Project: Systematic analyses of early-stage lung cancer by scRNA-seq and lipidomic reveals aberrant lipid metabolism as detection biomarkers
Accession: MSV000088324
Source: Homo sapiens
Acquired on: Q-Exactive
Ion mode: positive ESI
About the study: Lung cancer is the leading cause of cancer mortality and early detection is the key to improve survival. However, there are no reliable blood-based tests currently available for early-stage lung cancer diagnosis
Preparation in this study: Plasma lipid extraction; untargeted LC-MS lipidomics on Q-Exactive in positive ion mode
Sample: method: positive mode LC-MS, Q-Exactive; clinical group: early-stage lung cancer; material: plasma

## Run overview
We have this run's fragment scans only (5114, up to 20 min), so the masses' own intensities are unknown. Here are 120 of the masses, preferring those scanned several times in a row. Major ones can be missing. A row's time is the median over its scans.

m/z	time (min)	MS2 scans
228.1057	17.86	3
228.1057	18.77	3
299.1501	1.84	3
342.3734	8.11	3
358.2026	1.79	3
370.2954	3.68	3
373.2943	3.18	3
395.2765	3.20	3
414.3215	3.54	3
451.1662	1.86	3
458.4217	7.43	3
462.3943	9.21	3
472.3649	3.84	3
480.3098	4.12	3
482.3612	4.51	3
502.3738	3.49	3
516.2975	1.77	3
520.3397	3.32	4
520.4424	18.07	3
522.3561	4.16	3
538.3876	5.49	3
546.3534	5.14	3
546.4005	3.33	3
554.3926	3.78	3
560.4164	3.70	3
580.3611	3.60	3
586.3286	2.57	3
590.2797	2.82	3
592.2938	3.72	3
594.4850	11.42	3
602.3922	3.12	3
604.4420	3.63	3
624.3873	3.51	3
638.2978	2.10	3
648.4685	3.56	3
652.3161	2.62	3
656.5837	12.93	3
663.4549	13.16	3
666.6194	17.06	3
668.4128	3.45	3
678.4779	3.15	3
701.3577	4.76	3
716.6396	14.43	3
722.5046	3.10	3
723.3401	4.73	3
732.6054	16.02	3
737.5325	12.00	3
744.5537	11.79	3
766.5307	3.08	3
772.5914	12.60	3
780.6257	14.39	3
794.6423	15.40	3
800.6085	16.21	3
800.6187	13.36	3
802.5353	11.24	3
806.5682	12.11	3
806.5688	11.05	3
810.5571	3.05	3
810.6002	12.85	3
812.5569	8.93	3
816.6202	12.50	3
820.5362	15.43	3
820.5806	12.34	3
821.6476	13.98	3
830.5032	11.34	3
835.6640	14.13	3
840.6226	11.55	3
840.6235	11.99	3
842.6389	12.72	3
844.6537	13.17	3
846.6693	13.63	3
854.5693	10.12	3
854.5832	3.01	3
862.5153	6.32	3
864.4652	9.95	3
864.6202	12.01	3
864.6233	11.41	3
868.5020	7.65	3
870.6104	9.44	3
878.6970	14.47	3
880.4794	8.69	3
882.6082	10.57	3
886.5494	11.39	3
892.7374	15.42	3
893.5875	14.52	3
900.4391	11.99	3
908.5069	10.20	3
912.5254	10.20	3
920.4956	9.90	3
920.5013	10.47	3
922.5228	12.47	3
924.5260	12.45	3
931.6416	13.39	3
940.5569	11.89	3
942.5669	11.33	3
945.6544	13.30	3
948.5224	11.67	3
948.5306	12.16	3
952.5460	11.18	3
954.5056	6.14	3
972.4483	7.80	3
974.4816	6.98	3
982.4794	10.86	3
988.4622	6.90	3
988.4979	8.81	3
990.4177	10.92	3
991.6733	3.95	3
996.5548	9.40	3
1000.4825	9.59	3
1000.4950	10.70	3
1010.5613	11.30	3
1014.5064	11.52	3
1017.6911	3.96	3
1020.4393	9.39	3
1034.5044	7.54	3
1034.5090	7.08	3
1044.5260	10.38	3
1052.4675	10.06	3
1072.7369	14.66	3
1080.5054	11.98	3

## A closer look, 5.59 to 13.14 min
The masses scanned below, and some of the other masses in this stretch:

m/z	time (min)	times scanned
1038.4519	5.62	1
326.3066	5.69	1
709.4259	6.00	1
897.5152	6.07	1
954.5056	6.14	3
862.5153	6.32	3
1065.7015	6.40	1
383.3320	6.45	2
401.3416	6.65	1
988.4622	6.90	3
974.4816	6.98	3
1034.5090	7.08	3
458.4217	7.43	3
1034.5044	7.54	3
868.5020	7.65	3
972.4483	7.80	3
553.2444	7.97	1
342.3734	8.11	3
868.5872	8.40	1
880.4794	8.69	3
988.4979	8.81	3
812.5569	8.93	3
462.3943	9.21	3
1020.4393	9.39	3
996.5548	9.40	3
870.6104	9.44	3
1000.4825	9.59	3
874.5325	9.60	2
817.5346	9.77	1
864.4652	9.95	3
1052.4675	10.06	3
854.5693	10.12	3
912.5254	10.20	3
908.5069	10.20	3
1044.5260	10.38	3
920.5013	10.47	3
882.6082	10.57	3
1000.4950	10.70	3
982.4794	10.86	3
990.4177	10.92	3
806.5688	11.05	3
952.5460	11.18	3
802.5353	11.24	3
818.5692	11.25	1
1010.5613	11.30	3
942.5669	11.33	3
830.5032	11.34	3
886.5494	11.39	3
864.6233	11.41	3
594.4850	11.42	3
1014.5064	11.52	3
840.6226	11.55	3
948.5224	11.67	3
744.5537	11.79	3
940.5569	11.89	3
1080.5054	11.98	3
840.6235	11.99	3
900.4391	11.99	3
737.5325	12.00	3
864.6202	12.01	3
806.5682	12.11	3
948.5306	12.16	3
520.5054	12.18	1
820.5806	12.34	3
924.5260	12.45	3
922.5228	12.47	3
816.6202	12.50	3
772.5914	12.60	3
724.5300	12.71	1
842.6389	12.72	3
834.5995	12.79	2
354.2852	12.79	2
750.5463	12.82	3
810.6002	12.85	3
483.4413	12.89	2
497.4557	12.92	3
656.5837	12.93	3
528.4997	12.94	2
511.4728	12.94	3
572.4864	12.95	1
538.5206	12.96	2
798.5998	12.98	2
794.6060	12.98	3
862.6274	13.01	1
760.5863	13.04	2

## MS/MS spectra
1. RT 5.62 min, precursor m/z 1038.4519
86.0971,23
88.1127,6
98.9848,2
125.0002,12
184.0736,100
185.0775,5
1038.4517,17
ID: Fragments with one fitting formula: 88.1127 C5H14N+, 86.0971 C5H12N+. No confident formula. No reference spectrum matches.

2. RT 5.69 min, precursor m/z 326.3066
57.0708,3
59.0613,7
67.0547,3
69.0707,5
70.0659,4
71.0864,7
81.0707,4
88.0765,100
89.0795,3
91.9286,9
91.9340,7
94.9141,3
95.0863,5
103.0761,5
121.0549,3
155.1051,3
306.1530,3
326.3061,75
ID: Ion C20H40NO2+, likely [M+H]+ of C20H39NO2; structure open. Estimated probability 0.71.
Peak assignments:
326.3061 = precursor
103.0761 = C5H11O2+
95.0863 = C7H11+
88.0765 = C4H10NO+
71.0864 = C5H11+
70.0659 = C4H8N+
69.0707 = C5H9+
Ranked candidates for C20H39NO2 [M+H]+:
1-morpholin-4-ylhexadecan-1-one, CCCCCCCCCCCCCCCC(=O)N1CCOCC1 (0.44)
none of these (0.56)

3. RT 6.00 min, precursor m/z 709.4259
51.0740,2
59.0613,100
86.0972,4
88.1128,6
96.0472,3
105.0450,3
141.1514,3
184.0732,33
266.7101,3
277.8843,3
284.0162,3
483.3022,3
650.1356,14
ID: Fragments with one fitting formula: 88.1128 C5H14N+, 59.0613 C2H7N2+. No confident formula. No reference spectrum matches.

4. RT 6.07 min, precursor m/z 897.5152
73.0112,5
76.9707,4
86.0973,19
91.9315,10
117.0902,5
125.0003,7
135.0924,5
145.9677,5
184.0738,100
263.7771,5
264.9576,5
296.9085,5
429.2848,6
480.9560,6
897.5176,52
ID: Fragments with one fitting formula: 135.0924 C8H11N2+, 86.0973 C5H12N+. No confident formula. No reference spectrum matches.

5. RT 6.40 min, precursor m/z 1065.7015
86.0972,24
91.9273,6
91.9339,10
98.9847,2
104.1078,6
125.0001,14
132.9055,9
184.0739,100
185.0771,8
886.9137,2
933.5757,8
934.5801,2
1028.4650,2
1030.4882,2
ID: Fragments with one fitting formula: 104.1078 C5H14NO+, 86.0972 C5H12N+. No confident formula. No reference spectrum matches.

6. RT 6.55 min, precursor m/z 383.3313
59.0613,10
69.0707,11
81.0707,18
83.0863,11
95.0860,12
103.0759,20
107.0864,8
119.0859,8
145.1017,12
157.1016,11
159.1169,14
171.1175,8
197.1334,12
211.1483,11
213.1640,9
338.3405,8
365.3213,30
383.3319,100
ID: The ion is C27H43O+. Estimated probability 0.99. Class: Steroids and steroid derivatives.
Peak assignments:
383.3319 = precursor
365.3213 = C27H41+ (loss of H2O)
213.1640 = C16H21+
211.1483 = C16H19+
197.1334 = C15H17+
171.1175 = C13H15+
159.1169 = C12H15+
157.1016 = C12H13+
145.1017 = C11H13+
119.0859 = C9H11+
107.0864 = C8H11+
95.0860 = C7H11+
83.0863 = C6H11+
81.0707 = C6H9+
69.0707 = C5H9+
Ranked candidates:
7alpha,12alpha-dihydroxy-5beta-cholestan-3-one, CC(C)CCCC(C)C1CCC2C3C(O)CC4CC(=O)CCC4(C)C3CC(O)C12C as [M+H-2H2O]+ (0.06)
CC(C)CCCC(C)C1CCC2C3=CC=C4CC(O)CCC4(C)C3=CCC21C as [M+H]+ (0.05)
alfacalcidol, C=C1C(=CC=C2CCCC3(C)C2CCC3C(C)CCCC(C)C)CC(O)CC1O as [M+H-H2O]+ (0.03)
none of these (0.86)

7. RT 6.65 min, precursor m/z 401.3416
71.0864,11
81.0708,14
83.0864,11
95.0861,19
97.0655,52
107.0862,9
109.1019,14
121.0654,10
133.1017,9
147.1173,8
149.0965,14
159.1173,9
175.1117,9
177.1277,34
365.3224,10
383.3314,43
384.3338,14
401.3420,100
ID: Tentative: 7-alpha-hydroxy-4-cholesten-3-one (C27H44O2, [M+H]+), CC(C)CCCC(C)C1CCC2C3C(O)CC4=CC(=O)CCC4(C)C3CCC12C, or a close isomer. Ambiguous: 7alpha-Hydroxy-4-cholesten-3-one (CC(C)CCCC(C)C1CCC2C3C(O)C=C4CC(=O)CCC4(C)C3CCC12C) fits too. Belongs to Lipids and lipid-like molecules > Steroids and steroid derivatives.
Peak assignments:
401.3420 = precursor
383.3314 = C27H43O+ (loss of H2O)
365.3224 = C27H41+ (loss of 2 H2O)
177.1277 = C12H17O+
175.1117 = C12H15O+
149.0965 = C10H13O+
121.0654 = C8H9O+
109.1019 = C8H13+
107.0862 = C8H11+
97.0655 = C6H9O+
95.0861 = C7H11+
83.0864 = C6H11+
81.0708 = C6H9+
71.0864 = C5H11+

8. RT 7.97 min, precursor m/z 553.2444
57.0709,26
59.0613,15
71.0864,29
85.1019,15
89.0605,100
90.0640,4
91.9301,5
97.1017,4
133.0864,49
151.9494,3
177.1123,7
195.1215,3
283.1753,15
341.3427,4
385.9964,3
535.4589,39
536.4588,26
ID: Fragments with one fitting formula: 89.0605 C4H9O2+, 85.1019 C6H13+, 71.0864 C5H11+, 59.0613 C2H7N2+, 57.0709 C4H9+. No confident formula. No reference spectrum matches.

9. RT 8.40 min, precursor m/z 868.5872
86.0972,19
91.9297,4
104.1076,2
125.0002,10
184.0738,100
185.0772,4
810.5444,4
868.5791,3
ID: Formula only (level 4): ion C51H83NO8P+; adduct uncertain.
Peak assignments:
810.5444 = C48H77NO7P+ (loss of C3H6O)
125.0002 = C2H6O4P+
86.0972 = C5H12N+

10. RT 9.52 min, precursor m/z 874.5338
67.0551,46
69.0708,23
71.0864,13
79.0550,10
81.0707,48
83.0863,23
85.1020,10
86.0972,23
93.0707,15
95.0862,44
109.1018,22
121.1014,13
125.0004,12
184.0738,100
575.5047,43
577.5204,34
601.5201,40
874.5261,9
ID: Fragments with one fitting formula: 121.1014 C9H13+, 109.1018 C8H13+, 95.0862 C7H11+, 93.0707 C7H9+, 86.0972 C5H12N+, 85.1020 C6H13+, 83.0863 C6H11+, 81.0707 C6H9+, 79.0550 C6H7+, 71.0864 C5H11+, 69.0708 C5H9+, 67.0551 C5H7+. No confident formula. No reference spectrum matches.

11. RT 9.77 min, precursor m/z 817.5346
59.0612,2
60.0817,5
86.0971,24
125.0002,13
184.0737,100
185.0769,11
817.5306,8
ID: Fragments with one fitting formula: 86.0971 C5H12N+, 60.0817 C3H10N+. No confident formula. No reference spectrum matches.

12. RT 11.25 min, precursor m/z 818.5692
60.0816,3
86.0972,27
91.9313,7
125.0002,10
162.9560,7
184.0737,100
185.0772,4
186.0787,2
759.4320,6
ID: The ion is C47H81NO8P+. Estimated probability 0.94. Class: Glycerophospholipids.
Peak assignments:
125.0002 = C2H6O4P+
86.0972 = C5H12N+

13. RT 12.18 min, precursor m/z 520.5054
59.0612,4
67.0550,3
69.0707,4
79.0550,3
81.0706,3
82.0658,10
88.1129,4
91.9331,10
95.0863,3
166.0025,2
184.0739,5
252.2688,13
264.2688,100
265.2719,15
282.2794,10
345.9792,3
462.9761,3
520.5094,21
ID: Ion C34H66NO2+, likely [M+H-H2O]+ of C34H67NO3; structure open. Estimated probability 0.96. Class: Sphingolipids.
Peak assignments:
520.5094 = precursor
282.2794 = C18H36NO+
264.2688 = C18H34N+
252.2688 = C17H34N+
82.0658 = C5H8N+

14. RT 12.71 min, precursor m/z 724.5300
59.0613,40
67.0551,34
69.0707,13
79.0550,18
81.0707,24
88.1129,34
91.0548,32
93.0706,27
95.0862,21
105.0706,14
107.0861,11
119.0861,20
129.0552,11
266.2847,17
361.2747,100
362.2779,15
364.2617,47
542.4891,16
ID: The ion is C41H75NO7P+. Estimated probability 1.00. Class: Glycerophospholipids.
Peak assignments:
364.2617 = C18H39NO4P+
361.2747 = C23H37O3+
266.2847 = C18H36N+
129.0552 = C6H9O3+
119.0861 = C9H11+
107.0861 = C8H11+
105.0706 = C8H9+
95.0862 = C7H11+
93.0706 = C7H9+
91.0548 = C7H7+
88.1129 = C5H14N+
81.0707 = C6H9+
79.0550 = C6H7+
69.0707 = C5H9+
67.0551 = C5H7+

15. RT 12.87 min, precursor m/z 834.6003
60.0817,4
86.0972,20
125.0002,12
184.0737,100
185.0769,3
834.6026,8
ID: Lipid: PC 40:6 (C48H84NO8P, [M+H]+). Sum composition; the individual chains are not resolved.
Peak assignments:
834.6026 = precursor
125.0002 = C2H6O4P+
86.0972 = C5H12N+

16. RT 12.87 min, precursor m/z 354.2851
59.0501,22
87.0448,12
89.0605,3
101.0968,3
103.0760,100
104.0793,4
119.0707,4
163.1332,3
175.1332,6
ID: Ion C17H40NO6+, likely [M+NH4]+ of C17H36O6; structure open. Estimated probability 0.95.
Peak assignments:
175.1332 = C9H19O3+
103.0760 = C5H11O2+
87.0448 = C4H7O2+
59.0501 = C3H7O+
Ranked candidates for C17H36O6 [M+NH4]+:
CCCCOCCOCCOCOCCOCCOCCCC (0.42)
none of these (0.58)

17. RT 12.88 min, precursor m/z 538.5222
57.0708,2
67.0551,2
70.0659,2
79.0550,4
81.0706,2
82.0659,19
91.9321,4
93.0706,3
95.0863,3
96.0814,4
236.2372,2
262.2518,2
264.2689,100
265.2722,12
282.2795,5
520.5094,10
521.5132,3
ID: ceramide; Cer 18:1;O2/16:0; C34H67NO3; [M+H]+.
Peak assignments:
520.5094 = C34H66NO2+ (loss of H2O)
282.2795 = C18H36NO+
264.2689 = C18H34N+
96.0814 = C6H10N+
82.0659 = C5H8N+

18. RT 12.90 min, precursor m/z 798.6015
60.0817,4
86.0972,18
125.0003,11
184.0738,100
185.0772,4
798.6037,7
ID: The ion is C45H85NO8P+. Estimated probability 1.00. Class: Glycerophospholipids.
Peak assignments:
798.6037 = precursor
125.0003 = C2H6O4P+
86.0972 = C5H12N+

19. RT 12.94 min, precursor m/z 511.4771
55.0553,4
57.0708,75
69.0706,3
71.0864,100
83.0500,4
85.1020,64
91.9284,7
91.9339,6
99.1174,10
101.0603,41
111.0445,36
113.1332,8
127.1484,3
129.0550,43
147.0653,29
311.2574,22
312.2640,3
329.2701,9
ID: The ion is C32H63O4+. Estimated probability 0.99. Class: Fatty Acyls.
Peak assignments:
329.2701 = C19H37O4+
147.0653 = C6H11O4+
129.0550 = C6H9O3+
113.1332 = C8H17+
111.0445 = C6H7O2+
101.0603 = C5H9O2+
99.1174 = C7H15+
85.1020 = C6H13+
83.0500 = C5H7O+
71.0864 = C5H11+
57.0708 = C4H9+
55.0553 = C4H7+

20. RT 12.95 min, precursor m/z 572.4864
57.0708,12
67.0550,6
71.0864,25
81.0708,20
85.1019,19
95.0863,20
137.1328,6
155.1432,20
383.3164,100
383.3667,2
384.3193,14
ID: Lipid: TG 30:0 (C33H62O6, [M+NH4]+).
Peak assignments:
383.3164 = C23H43O4+
155.1432 = C10H19O+
137.1328 = C10H17+
95.0863 = C7H11+
85.1019 = C6H13+
81.0708 = C6H9+
71.0864 = C5H11+
67.0550 = C5H7+
57.0708 = C4H9+

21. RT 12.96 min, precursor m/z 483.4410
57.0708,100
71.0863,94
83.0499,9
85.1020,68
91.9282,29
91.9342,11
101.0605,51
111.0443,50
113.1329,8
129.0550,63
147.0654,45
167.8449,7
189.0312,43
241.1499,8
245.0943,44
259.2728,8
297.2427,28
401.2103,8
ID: Ion C30H59O4+, likely [M+H]+ of C30H58O4; structure open. Estimated probability 0.94. Class: Fatty Acyls.
Peak assignments:
297.2427 = C18H33O3+
147.0654 = C6H11O4+
129.0550 = C6H9O3+
113.1329 = C8H17+
111.0443 = C6H7O2+
101.0605 = C5H9O2+
85.1020 = C6H13+
83.0499 = C5H7O+
71.0863 = C5H11+
57.0708 = C4H9+
Ranked candidates for C30H58O4 [M+H]+:
bis(10-methylundecyl) hexanedioate, CC(C)CCCCCCCCCOC(=O)CCCCC(=O)OCCCCCCCCCC(C)C (0.24)
didodecyl hexanedioate, CCCCCCCCCCCCOC(=O)CCCCC(=O)OCCCCCCCCCCCC (0.09)
bis(2-ethyldecyl) hexanedioate, CCCCCCCCC(CC)COC(=O)CCCCC(=O)OCC(CC)CCCCCCCC (0.05)
bis(2-butyloctyl) hexanedioate, CCCCCCC(CCCC)COC(=O)CCCCC(=O)OCC(CCCC)CCCCCC (0.04)
none of these (0.58)

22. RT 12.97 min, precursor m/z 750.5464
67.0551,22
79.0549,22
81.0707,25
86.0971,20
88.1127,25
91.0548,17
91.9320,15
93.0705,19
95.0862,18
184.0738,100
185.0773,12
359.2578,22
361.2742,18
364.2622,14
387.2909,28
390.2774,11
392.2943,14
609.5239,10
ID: The ion is C43H77NO7P+. Estimated probability 0.91.
Peak assignments:
390.2774 = C20H41NO4P+
387.2909 = C25H39O3+
364.2622 = C18H39NO4P+
361.2742 = C23H37O3+
359.2578 = C23H35O3+
95.0862 = C7H11+
93.0705 = C7H9+
91.0548 = C7H7+
88.1127 = C5H14N+
86.0971 = C5H12N+
81.0707 = C6H9+
79.0549 = C6H7+
67.0551 = C5H7+

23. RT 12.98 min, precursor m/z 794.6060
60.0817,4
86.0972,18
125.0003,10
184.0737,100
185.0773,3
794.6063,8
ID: [M+H]+ of PC O-38:5, C46H84NO7P (rule-based lipid annotation).
Peak assignments:
794.6063 = precursor
125.0003 = C2H6O4P+
86.0972 = C5H12N+

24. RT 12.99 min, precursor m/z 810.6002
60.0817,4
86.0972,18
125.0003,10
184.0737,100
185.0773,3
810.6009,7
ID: Lipid: PC 38:4 (C46H84NO8P, [M+H]+).
Peak assignments:
810.6009 = precursor
125.0003 = C2H6O4P+
86.0972 = C5H12N+

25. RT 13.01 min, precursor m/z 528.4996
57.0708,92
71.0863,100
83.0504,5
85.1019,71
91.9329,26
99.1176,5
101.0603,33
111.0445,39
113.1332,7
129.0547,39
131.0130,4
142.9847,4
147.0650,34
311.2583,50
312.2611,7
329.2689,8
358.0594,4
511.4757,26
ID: Ion C32H66NO4+, likely [M+NH4]+ of C32H62O4; structure open. Estimated probability 0.99.
Peak assignments:
511.4757 = C32H63O4+ (loss of NH3)
329.2689 = C19H37O4+
147.0650 = C6H11O4+
129.0547 = C6H9O3+
113.1332 = C8H17+
111.0445 = C6H7O2+
101.0603 = C5H9O2+
99.1176 = C7H15+
85.1019 = C6H13+
83.0504 = C5H7O+
71.0863 = C5H11+
57.0708 = C4H9+
Ranked candidates for C32H62O4 [M+NH4]+:
bis(11-methyldodecyl) hexanedioate, CC(C)CCCCCCCCCCOC(=O)CCCCC(=O)OCCCCCCCCCCC(C)C (0.23)
ditridecyl hexanedioate, CCCCCCCCCCCCCOC(=O)CCCCC(=O)OCCCCCCCCCCCCC (0.06)
bis(3-butylnonyl) hexanedioate, CCCCCCC(CCCC)CCOC(=O)CCCCC(=O)OCCC(CCCC)CCCCCC (0.05)
none of these (0.66)

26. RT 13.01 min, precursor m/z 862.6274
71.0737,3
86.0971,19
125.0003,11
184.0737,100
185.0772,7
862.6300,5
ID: Ion C50H89NO8P+, likely [M+H]+ of C50H88NO8P; structure open. Estimated probability 0.93. Class: Glycerophospholipids.
Peak assignments:
862.6300 = precursor
125.0003 = C2H6O4P+
86.0971 = C5H12N+

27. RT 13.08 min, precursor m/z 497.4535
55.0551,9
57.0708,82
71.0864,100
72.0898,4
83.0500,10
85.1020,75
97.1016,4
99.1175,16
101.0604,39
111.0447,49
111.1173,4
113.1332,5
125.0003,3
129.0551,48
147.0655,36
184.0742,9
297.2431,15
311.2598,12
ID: The ion is C31H61O4+. Estimated probability 0.99. Class: Fatty Acyls.
Peak assignments:
311.2598 = C19H35O3+
297.2431 = C18H33O3+
147.0655 = C6H11O4+
129.0551 = C6H9O3+
113.1332 = C8H17+
111.0447 = C6H7O2+
101.0604 = C5H9O2+
99.1175 = C7H15+
85.1020 = C6H13+
83.0500 = C5H7O+
71.0864 = C5H11+
57.0708 = C4H9+
55.0551 = C4H7+

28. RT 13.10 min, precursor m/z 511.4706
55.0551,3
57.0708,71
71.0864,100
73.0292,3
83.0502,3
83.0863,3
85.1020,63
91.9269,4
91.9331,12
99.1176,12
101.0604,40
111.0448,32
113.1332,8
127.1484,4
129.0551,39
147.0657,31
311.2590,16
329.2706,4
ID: The ion is C32H63O4+. Estimated probability 0.99. Class: Fatty Acyls.
Peak assignments:
311.2590 = C19H35O3+
147.0657 = C6H11O4+
129.0551 = C6H9O3+
113.1332 = C8H17+
111.0448 = C6H7O2+
101.0604 = C5H9O2+
99.1176 = C7H15+
85.1020 = C6H13+
71.0864 = C5H11+
57.0708 = C4H9+

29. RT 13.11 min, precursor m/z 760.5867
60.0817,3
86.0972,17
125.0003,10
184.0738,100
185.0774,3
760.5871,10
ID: [M+H]+ of PC 34:1, C42H82NO8P (rule-based lipid annotation).
Peak assignments:
760.5871 = precursor
125.0003 = C2H6O4P+
86.0972 = C5H12N+

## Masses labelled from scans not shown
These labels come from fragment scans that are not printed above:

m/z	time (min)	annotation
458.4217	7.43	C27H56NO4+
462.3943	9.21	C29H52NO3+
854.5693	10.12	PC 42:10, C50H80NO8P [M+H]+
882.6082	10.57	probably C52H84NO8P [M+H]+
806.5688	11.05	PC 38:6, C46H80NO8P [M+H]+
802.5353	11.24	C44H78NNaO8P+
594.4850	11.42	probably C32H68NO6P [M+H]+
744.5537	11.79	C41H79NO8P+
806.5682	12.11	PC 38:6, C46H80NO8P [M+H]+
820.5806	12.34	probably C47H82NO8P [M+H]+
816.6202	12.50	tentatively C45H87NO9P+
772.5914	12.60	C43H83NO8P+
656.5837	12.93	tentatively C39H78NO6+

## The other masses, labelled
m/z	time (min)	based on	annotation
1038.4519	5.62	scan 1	unknown
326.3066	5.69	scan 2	probably C20H39NO2 [M+H]+
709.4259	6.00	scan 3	unknown
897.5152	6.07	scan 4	unknown
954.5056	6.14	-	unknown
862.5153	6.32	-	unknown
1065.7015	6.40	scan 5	unknown
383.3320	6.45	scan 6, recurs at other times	C27H43O+ (perhaps background, or a peak's tail)
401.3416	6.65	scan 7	tentatively 7-alpha-hydroxy-4-cholesten-3-one or an isomer, C27H44O2 [M+H]+
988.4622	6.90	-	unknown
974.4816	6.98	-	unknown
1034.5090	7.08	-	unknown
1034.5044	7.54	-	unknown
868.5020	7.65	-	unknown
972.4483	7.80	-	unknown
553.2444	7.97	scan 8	unknown
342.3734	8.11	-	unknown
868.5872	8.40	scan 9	C51H83NO8P+
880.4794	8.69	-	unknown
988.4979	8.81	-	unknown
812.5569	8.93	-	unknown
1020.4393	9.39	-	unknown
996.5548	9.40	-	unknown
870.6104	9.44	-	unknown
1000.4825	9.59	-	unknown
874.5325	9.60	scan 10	unknown
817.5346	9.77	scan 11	unknown
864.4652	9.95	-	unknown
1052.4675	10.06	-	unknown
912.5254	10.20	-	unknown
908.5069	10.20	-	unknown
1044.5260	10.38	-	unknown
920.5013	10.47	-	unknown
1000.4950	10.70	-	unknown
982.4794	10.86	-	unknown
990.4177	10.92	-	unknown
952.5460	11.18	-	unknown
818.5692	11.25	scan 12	C47H81NO8P+
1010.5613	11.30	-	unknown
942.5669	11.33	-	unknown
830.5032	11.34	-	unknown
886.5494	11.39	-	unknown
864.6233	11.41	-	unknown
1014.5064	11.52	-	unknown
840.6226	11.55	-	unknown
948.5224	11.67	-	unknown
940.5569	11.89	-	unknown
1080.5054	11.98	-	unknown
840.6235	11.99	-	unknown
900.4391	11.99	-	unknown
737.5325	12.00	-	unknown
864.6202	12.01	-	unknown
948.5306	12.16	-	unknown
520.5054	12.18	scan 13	probably C34H67NO3 [M+H-H2O]+
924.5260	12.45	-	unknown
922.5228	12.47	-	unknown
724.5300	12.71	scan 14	C41H75NO7P+
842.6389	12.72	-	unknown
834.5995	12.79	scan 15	PC 40:6, C48H84NO8P [M+H]+
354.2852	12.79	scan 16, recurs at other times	probably C17H36O6 [M+NH4]+ (perhaps background, or a peak's tail)
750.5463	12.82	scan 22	C43H77NO7P+
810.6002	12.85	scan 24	PC 38:4, C46H84NO8P [M+H]+
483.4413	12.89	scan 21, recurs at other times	probably C30H58O4 [M+H]+ (perhaps background, or a peak's tail)
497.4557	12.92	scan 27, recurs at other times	C31H61O4+ (perhaps background, or a peak's tail)
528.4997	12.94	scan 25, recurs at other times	probably C32H62O4 [M+NH4]+ (perhaps background, or a peak's tail)
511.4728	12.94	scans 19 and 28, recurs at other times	C32H63O4+ (perhaps background, or a peak's tail)
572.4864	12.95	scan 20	TG 30:0, C33H62O6 [M+NH4]+
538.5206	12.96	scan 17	Cer 18:1;O2/16:0, C34H67NO3 [M+H]+
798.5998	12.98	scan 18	C45H85NO8P+
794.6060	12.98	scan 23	PC O-38:5, C46H84NO7P [M+H]+
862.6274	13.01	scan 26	probably C50H88NO8P [M+H]+
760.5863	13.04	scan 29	PC 34:1, C42H82NO8P [M+H]+